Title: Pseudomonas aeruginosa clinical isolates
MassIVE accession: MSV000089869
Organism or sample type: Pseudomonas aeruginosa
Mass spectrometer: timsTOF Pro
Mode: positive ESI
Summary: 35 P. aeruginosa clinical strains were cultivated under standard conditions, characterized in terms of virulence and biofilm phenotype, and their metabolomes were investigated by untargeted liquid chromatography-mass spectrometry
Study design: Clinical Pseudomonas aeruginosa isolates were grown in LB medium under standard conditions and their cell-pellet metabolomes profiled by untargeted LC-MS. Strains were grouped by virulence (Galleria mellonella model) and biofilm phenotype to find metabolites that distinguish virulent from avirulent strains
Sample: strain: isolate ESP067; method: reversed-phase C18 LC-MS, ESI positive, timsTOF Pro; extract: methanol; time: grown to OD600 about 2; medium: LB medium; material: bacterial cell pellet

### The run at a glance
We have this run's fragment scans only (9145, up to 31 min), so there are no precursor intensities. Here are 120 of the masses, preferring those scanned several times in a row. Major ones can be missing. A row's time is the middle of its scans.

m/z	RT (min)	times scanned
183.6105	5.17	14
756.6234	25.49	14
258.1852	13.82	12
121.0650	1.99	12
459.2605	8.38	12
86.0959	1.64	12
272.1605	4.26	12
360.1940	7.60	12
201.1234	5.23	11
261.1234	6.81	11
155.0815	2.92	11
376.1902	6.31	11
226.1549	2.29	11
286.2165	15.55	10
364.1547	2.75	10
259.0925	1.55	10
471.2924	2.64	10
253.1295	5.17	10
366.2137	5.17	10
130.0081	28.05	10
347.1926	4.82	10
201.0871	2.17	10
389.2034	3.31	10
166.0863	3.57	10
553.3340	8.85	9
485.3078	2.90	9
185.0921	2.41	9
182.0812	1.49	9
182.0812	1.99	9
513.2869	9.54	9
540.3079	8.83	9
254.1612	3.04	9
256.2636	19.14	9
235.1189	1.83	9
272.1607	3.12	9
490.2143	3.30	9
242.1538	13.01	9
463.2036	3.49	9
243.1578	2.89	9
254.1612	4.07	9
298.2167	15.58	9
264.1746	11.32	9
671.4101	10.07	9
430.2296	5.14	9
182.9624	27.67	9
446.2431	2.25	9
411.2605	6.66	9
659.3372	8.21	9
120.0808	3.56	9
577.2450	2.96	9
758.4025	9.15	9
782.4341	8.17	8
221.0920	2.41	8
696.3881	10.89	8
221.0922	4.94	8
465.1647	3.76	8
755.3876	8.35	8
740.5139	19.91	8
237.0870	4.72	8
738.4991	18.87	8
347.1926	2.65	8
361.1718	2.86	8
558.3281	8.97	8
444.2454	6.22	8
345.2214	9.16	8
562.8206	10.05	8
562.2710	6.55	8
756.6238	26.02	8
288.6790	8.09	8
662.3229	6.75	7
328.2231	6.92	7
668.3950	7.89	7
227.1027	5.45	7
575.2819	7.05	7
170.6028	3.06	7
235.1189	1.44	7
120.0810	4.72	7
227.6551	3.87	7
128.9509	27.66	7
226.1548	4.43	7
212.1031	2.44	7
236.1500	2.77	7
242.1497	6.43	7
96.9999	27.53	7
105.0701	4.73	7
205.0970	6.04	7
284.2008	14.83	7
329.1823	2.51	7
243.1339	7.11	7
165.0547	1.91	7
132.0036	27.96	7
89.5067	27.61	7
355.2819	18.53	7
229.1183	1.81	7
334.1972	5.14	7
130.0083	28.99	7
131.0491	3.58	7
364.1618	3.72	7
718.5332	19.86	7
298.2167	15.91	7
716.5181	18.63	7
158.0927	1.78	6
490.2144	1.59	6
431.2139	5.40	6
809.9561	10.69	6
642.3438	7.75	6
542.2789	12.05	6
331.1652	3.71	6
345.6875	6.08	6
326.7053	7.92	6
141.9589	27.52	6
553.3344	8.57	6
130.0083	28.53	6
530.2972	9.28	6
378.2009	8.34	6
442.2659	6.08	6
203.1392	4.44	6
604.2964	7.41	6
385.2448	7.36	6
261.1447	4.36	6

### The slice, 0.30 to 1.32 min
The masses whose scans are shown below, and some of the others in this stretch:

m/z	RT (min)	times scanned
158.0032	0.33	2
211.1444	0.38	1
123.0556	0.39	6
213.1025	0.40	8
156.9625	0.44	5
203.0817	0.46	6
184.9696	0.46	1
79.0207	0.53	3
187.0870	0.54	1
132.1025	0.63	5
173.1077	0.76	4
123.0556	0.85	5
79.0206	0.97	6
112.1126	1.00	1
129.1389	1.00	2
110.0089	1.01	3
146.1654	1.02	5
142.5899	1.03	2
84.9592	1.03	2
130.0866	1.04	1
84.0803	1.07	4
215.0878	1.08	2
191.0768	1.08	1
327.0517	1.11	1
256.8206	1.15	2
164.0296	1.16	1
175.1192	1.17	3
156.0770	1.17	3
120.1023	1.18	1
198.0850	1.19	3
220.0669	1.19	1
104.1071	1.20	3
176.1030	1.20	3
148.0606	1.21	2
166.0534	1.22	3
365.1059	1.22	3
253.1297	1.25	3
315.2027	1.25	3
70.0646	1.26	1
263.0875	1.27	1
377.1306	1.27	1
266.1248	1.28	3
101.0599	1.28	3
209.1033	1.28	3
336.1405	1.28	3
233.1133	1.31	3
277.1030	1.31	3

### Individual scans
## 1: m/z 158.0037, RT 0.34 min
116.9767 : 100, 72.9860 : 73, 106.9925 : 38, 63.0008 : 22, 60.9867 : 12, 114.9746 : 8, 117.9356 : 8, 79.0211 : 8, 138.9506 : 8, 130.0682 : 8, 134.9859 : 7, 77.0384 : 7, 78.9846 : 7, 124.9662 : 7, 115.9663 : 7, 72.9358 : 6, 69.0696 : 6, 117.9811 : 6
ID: Likely inorganic or metal-containing ion.

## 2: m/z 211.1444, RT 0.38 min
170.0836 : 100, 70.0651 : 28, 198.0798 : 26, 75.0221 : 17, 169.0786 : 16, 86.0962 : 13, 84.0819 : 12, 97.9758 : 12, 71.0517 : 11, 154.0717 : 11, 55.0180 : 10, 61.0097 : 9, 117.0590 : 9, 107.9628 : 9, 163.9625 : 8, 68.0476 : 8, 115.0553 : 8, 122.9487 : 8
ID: Best ion formula, uncertain: C11H19N2O2+. Some main peaks are unassigned, so the spectrum may be mixed.

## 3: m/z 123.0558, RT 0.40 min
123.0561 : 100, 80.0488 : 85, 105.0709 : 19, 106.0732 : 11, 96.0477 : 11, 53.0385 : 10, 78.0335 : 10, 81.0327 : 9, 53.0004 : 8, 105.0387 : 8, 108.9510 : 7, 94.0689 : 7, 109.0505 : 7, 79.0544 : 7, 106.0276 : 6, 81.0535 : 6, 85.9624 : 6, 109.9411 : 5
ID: Likely Nicotinamide, NC(=O)c1cccnc1 (C6H6N2O, [M+H]+). Likely class: Pyridines and derivatives. A better scan would help confirm this.
Candidates for C6H6N2O [M+H]+, with the chance of each:
0.84 Nicotinamide, NC(=O)c1cccnc1
0.16 none of these
Annotated peaks:
53.0385 C4H5+ loss of C2H2N2O
78.0335 C5H4N+ loss of CH3NO
80.0488 C5H6N+ loss of HNCO
81.0327 C5H5O+ loss of CH2N2
123.0561 C6H7N2O+ (precursor)

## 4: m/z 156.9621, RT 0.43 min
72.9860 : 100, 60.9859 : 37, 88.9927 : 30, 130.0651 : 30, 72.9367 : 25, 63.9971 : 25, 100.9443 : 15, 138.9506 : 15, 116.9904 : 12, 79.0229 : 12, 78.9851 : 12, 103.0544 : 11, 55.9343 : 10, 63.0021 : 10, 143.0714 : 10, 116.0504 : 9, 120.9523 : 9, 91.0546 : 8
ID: Mass differences fit H2O to 138.9506. No formula scored well. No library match.

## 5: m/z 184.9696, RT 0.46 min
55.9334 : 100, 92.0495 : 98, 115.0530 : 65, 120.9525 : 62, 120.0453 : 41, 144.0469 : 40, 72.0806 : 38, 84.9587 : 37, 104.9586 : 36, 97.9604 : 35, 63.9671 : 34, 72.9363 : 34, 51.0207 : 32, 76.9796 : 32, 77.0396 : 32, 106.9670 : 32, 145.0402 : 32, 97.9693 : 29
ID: Mass differences fit CH2O2 + H2O to 120.9525. No formula scored well. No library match.

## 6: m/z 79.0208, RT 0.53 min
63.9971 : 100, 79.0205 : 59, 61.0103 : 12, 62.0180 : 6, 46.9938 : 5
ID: Likely Dimethyl sulfoxide, C[S+](C)[O-] (C2H6OS, [M+H]+).
Candidates for C2H6OS [M+H]+, with the chance of each:
0.78 Dimethyl sulfoxide, C[S+](C)[O-]
0.22 none of these
Annotated peaks:
61.0103 C2H5S+ loss of H2O
79.0205 C2H7OS+ (precursor)

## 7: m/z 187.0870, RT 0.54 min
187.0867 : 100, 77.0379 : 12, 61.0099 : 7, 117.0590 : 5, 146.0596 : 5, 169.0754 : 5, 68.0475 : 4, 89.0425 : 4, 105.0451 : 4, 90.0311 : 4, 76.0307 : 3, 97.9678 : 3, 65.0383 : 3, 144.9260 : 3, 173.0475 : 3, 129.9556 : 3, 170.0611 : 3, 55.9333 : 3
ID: Best ion formula, uncertain: C11H11N2O+.

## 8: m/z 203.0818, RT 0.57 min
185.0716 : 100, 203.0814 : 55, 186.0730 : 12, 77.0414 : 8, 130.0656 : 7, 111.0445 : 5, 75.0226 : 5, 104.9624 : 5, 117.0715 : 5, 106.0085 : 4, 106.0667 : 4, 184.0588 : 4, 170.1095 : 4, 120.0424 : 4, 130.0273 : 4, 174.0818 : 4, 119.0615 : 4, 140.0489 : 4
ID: Tentatively Vasicinone, O=c1c2ccccc2nc2n1CCC2O (C11H10N2O2, [M+H]+). A better scan would help confirm this.
Candidates for C11H10N2O2 [M+H]+, with the chance of each:
0.57 Vasicinone, O=c1c2ccccc2nc2n1CCC2O
0.43 none of these
Annotated peaks:
111.0445 C6H7O2+ loss of C5H4N2
130.0656 C9H8N+ loss of C2H3NO2
185.0716 C11H9N2O+ loss of H2O
203.0814 C11H11N2O2+ (precursor)

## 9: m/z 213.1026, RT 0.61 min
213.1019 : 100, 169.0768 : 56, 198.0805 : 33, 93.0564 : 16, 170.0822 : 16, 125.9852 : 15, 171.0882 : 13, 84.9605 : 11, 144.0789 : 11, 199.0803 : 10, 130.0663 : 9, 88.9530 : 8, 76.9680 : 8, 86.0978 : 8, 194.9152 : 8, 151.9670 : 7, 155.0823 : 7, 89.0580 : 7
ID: Ion C13H13N2O+, likely [M+H]+ of C13H12N2O; structure open.

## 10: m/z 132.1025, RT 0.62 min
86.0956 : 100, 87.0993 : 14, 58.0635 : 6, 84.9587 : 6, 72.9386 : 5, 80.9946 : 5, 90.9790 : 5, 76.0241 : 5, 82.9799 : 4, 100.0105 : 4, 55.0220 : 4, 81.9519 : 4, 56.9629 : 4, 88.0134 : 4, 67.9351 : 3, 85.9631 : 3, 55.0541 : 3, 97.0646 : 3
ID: [M+H]+ of C6H13NO2; probably Isoleucine, CCC(C)C(N)C(=O)O or a near isomer. Likely class: Carboxylic acids and derivatives. A better scan would help confirm this.
Annotated peaks:
86.0956 C5H12N+ loss of CH2O2

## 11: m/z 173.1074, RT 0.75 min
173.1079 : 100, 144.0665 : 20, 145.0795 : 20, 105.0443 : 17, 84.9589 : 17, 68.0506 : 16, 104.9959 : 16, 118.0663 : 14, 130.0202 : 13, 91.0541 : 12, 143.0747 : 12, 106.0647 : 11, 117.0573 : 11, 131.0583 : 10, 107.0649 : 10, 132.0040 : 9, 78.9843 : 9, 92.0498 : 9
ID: Best ion formula, uncertain: C11H13N2+.

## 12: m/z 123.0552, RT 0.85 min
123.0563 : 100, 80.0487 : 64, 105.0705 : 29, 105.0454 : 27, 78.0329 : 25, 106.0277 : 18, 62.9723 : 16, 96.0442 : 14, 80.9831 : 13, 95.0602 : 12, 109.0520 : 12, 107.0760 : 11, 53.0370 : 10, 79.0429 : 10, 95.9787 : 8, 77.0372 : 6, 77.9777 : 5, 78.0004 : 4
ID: Likely Nicotinamide, NC(=O)c1cccnc1 (C6H6N2O, [M+H]+). A better scan would help confirm this.
Candidates for C6H6N2O [M+H]+, with the chance of each:
0.86 Nicotinamide, NC(=O)c1cccnc1
0.14 none of these
Annotated peaks:
78.0329 C5H4N+ loss of CH3NO
80.0487 C5H6N+ loss of HNCO
95.0602 C5H7N2+ loss of CO
96.0442 C5H6NO+ loss of HCN
105.0454 C6H5N2+ loss of H2O
123.0563 C6H7N2O+ (precursor)

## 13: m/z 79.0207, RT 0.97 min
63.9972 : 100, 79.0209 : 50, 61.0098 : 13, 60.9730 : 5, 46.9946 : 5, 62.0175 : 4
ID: Likely Dimethyl sulfoxide, C[S+](C)[O-] (C2H6OS, [M+H]+).
Candidates for C2H6OS [M+H]+, with the chance of each:
0.78 Dimethyl sulfoxide, C[S+](C)[O-]
0.22 none of these
Annotated peaks:
46.9946 CH3S+ loss of CH4O
61.0098 C2H5S+ loss of H2O
79.0209 C2H7OS+ (precursor)

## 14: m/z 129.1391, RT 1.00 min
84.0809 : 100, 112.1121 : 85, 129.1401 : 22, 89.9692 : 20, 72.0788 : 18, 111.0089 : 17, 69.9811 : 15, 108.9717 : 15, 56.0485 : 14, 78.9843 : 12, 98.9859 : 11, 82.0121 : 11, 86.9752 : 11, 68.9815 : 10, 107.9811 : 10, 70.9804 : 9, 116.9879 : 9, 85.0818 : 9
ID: Best ion formula, uncertain: C7H17N2+.
Annotated peaks:
56.0485 C3H6N+ loss of C4H11N
84.0809 C5H10N+ loss of C2H7N
112.1121 C7H14N+ loss of NH3
129.1401 C7H17N2+ (precursor)

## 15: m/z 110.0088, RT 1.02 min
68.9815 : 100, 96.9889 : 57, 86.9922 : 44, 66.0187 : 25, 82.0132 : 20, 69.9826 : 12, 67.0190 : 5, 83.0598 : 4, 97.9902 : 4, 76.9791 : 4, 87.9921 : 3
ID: Probably not a sample metabolite as such: magnesium adduct ion, MgC3H4NO2+.

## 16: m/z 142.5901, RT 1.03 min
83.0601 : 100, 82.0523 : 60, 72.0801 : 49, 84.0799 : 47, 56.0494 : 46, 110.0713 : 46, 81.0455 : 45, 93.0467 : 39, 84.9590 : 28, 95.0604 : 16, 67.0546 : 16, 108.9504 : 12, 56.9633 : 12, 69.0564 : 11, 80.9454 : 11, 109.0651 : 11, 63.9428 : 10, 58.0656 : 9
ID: No formula scored well. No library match.

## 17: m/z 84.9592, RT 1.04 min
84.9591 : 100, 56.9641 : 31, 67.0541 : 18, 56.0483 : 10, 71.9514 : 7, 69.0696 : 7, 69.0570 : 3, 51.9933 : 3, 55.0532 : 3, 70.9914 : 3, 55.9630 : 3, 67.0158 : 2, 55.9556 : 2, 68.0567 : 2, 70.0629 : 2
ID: Mass differences fit CO to 56.9641. No formula scored well. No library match.

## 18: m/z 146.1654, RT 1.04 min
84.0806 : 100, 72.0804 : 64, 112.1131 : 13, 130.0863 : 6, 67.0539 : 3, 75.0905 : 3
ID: Likely spermidine, NCCCCNCCCN (C7H19N3, [M+H]+). Some main peaks are unassigned, so the spectrum may be mixed.

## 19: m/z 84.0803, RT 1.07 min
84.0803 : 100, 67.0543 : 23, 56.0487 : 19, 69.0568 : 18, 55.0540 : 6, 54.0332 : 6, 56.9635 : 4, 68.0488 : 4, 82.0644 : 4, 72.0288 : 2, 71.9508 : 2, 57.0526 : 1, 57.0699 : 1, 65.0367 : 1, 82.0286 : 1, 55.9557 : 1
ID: Mass differences fit NH3 to 67.0543, C2H4 to 56.0487. Fragments with one fitting formula: 67.0543 C5H7+, 57.0699 C4H9+, 55.0540 C4H7+, 54.0332 C3H4N+. No formula scored well. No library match.

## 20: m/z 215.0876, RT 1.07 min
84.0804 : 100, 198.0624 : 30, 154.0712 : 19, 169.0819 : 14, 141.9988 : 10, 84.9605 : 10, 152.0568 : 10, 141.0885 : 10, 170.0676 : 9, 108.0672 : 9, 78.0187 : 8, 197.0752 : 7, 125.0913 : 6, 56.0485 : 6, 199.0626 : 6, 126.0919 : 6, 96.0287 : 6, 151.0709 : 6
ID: Mass differences fit NH3 to 198.0624, CH2O2 to 169.0819. Formula candidates: C5H15N2O7+, score 0.48. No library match.

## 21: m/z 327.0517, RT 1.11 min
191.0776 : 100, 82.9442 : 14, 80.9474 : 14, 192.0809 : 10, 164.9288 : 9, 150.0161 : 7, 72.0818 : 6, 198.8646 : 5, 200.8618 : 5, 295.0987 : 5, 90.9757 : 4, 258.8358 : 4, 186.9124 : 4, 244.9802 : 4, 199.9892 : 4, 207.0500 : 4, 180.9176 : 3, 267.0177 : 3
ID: Likely inorganic or metal-containing ion.

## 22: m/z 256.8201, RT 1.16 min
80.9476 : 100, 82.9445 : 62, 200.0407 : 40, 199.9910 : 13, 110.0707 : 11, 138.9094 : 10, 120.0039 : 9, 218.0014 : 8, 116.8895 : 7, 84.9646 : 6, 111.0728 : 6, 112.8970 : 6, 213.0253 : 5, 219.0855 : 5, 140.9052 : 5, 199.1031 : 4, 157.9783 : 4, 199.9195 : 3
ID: Likely inorganic or metal-containing ion.

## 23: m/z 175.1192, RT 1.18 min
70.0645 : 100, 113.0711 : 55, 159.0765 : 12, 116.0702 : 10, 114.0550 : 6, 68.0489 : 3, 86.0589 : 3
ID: Likely Arginine, NC(N)=NCCCC(N)C(=O)O (C6H14N4O2, [M+H]+). Likely class: Carboxylic acids and derivatives.
Candidates for C6H14N4O2 [M+H]+, with the chance of each:
0.86 Arginine, NC(N)=NCCCC(N)C(=O)O
0.14 none of these
Annotated peaks:
70.0645 C4H8N+
113.0711 C5H9N2O+ loss of CH6N2O
114.0550 C5H8NO2+ loss of CH7N3
116.0702 C5H10NO2+ (*CCCC(N)C(=O)O)

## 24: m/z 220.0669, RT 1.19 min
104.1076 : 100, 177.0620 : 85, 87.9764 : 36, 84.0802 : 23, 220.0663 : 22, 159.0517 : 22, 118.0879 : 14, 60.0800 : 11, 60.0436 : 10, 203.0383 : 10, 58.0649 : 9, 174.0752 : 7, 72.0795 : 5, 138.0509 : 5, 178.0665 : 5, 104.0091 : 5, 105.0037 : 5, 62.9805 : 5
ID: Mass differences fit HNCO to 177.0620. Fragments with one fitting formula: 84.0802 C5H10N+. No formula scored well. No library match.

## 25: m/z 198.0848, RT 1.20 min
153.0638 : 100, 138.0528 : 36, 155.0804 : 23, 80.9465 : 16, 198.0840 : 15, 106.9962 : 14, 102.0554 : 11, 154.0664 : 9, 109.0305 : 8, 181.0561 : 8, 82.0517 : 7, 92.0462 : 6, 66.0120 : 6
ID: Likely Citrulline, NC(=O)NCCCC(N)C(=O)O (C6H13N3O3, [M+Na]+). A better scan would help confirm this.
Candidates for C6H13N3O3 [M+Na]+, with the chance of each:
0.83 Citrulline, NC(=O)NCCCC(N)C(=O)O
0.17 none of these
Annotated peaks:
102.0554 C4H8NO2+ (*CCC(N)C(=O)O)
138.0528 C5H9NNaO2+ loss of CH4N2O
153.0638 C5H10N2NaO2+ loss of CH3NO
198.0840 C6H13N3NaO3+ (precursor)

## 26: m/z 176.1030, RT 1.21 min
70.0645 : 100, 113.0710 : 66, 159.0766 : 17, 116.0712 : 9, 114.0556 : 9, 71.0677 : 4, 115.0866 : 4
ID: Appears at about the same time as scan 25, and together they fit one molecule, C6H13N3O3, as [M+Na]+ there and [M+H]+ here. Level 2: Citrulline | C6H13N3O3 | [M+H]+ | NC(=O)NCCCC(N)C(=O)O.
Annotated peaks:
70.0645 C4H8N+
113.0710 C5H9N2O+ loss of CH5NO2
114.0556 C5H8NO2+ loss of CH6N2O
115.0866 C5H11N2O+ loss of CH3NO2
116.0712 C5H10NO2+ (*CCCC(N)C(=O)O)
159.0766 C6H11N2O3+ loss of NH3

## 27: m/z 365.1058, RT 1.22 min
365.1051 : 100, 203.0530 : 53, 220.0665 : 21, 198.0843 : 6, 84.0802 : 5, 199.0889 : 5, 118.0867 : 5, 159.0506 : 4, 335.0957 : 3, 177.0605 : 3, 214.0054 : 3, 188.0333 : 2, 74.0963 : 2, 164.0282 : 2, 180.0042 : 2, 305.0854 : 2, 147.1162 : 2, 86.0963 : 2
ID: Mass differences fit C6H10O5 to 203.0530. Fragments with one fitting formula: 118.0867 C5H12NO2+, 84.0802 C5H10N+. No formula scored well. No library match.

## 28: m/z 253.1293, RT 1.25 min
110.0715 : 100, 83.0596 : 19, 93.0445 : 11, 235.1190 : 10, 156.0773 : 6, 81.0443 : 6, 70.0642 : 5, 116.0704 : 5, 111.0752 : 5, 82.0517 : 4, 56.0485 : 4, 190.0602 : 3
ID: [M+H]+ of C11H16N4O3; a weak lead is Histidylproline, NC(Cc1c[nH]cn1)C(=O)N1CCCC1C(=O)O or something close to it. Likely class: Carboxylic acids and derivatives.
Candidates for C11H16N4O3 [M+H]+, with the chance of each:
0.43 Histidylproline, NC(Cc1c[nH]cn1)C(=O)N1CCCC1C(=O)O
0.03 Pro-His, O=C(O)C(Cc1cnc[nH]1)NC(=O)C1CCCN1
0.54 none of these
Annotated peaks:
70.0642 C4H8N+
81.0443 C4H5N2+
83.0596 C4H7N2+
93.0445 C5H5N2+
110.0715 C5H8N3+
116.0704 C5H10NO2+
156.0773 C6H10N3O2+ loss of C5H7NO
235.1190 C11H15N4O2+ loss of H2O

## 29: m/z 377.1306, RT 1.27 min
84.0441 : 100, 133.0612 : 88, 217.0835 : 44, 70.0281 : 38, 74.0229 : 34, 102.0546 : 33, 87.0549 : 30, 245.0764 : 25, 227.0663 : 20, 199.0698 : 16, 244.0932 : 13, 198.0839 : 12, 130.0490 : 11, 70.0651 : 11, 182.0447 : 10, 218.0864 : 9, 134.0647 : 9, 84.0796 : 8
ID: [M+H]+ of C13H20N4O9; a weak lead is Asp-Glu-Asn, NC(=O)CC(NC(=O)C(CCC(=O)O)NC(=O)C(N)CC(=O)O)C(=O)O or something close to it.
Candidates for C13H20N4O9 [M+H]+, with the chance of each:
0.39 Asp-Glu-Asn, NC(=O)CC(NC(=O)C(CCC(=O)O)NC(=O)C(N)CC(=O)O)C(=O)O
0.61 none of these
Annotated peaks:
70.0281 C3H4NO+
70.0651 C4H8N+
74.0229 C2H4NO2+
84.0441 C4H6NO+
87.0549 C3H7N2O+
102.0546 C4H8NO2+
130.0490 C5H8NO3+
133.0612 C4H9N2O3+
182.0447 C8H8NO4+
227.0663 C9H11N2O5+
244.0932 C9H14N3O5+
245.0764 C9H13N2O6+

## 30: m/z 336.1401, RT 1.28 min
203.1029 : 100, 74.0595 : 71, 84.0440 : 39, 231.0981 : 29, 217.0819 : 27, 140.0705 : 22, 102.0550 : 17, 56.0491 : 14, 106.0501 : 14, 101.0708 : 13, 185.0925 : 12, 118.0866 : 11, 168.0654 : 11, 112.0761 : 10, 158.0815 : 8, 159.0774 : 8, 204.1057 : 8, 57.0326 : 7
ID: [M+H]+ of C12H21N3O8; a weak lead is Thr-Glu-Ser, CC(O)C(N)C(=O)NC(CCC(=O)O)C(=O)NC(CO)C(=O)O or something close to it. Likely class: Polypeptides.
Candidates for C12H21N3O8 [M+H]+, with the chance of each:
0.38 Thr-Glu-Ser, CC(O)C(N)C(=O)NC(CCC(=O)O)C(=O)NC(CO)C(=O)O
0.62 none of these
Annotated peaks:
56.0491 C3H6N+
74.0595 C3H8NO+
84.0440 C4H6NO+
101.0708 C4H9N2O+
102.0550 C4H8NO2+
106.0501 C3H8NO3+
112.0761 C6H10NO+
118.0866 C5H12NO2+
140.0705 C7H10NO2+
158.0815 C7H12NO3+
159.0774 C6H11N2O3+
168.0654 C8H10NO3+
185.0925 C8H13N2O3+
203.1029 C8H15N2O4+
217.0819 C8H13N2O5+
231.0981 C9H15N2O5+

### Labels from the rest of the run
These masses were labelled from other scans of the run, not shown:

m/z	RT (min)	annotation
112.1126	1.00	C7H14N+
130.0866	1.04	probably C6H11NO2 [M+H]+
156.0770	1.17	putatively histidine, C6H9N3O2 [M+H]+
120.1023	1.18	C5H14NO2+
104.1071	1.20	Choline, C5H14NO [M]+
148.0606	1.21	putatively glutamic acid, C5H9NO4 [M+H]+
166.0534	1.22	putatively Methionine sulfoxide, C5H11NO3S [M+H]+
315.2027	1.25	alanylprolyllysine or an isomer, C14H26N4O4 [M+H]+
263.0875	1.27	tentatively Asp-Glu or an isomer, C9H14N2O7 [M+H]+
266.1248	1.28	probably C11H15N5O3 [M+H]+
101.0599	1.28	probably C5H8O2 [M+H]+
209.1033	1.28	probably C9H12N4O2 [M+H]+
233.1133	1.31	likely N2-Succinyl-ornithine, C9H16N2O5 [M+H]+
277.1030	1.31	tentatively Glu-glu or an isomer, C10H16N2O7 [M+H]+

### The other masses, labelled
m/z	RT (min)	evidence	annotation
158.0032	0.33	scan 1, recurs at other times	probably an inorganic or metal-containing ion (perhaps background, or a peak's tail)
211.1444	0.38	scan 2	tentatively C11H19N2O2+ (the spectrum may be mixed)
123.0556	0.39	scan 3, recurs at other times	likely Nicotinamide, C6H6N2O [M+H]+ (perhaps background, or a peak's tail)
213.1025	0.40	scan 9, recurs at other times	probably C13H12N2O [M+H]+ (perhaps background, or a peak's tail)
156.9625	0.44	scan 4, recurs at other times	unlabelled (perhaps background, or a peak's tail)
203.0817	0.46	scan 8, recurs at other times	tentatively Vasicinone, C11H10N2O2 [M+H]+ (perhaps background, or a peak's tail)
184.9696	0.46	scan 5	unlabelled
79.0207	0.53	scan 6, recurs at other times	likely Dimethyl sulfoxide, C2H6OS [M+H]+, usually a lab contaminant (perhaps background, or a peak's tail)
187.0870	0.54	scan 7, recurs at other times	tentatively C11H11N2O+ (perhaps background, or a peak's tail)
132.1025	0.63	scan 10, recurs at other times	likely Isoleucine or an isomer, C6H13NO2 [M+H]+ (perhaps background, or a peak's tail)
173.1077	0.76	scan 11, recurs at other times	tentatively C11H13N2+ (perhaps background, or a peak's tail)
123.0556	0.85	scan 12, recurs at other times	likely Nicotinamide, C6H6N2O [M+H]+ (perhaps background, or a peak's tail)
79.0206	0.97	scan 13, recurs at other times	likely Dimethyl sulfoxide, C2H6OS [M+H]+, usually a lab contaminant (perhaps background, or a peak's tail)
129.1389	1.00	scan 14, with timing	probably [M+H-NH3]+ of the molecule that gives 146.1654 (likely spermidine)
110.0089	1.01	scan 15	probably a magnesium adduct ion
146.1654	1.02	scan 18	likely spermidine, C7H19N3 [M+H]+ (the spectrum may be mixed)
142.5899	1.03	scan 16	unlabelled
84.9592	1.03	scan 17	unlabelled
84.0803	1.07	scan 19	unlabelled
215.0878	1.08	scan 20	unlabelled
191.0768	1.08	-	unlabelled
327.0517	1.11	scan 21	probably an inorganic or metal-containing ion
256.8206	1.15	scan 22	probably an inorganic or metal-containing ion
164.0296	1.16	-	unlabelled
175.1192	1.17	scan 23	likely Arginine, C6H14N4O2 [M+H]+
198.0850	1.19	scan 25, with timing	probably [M+Na]+ of the molecule that gives 176.1030 (putatively Citrulline)
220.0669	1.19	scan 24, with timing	probably [M+2Na-H]+ of the molecule that gives 176.1030 (putatively Citrulline)
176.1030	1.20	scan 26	putatively Citrulline, C6H13N3O3 [M+H]+
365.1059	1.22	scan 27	unlabelled
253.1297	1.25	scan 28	tentatively Histidylproline or an isomer, C11H16N4O3 [M+H]+
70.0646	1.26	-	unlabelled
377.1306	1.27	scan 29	tentatively Asp-Glu-Asn or an isomer, C13H20N4O9 [M+H]+
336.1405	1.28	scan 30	tentatively Thr-Glu-Ser or an isomer, C12H21N3O8 [M+H]+

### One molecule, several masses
- At 1.02 min, 2 masses probably come from one molecule, likely spermidine (C7H19N3): 146.1654 [M+H]+ and 129.1389 [M+H-NH3]+.
- At 1.20 min, 3 masses probably come from one molecule, putatively Citrulline (C6H13N3O3): 176.1030 [M+H]+, 198.0850 [M+Na]+ and 220.0669 [M+2Na-H]+.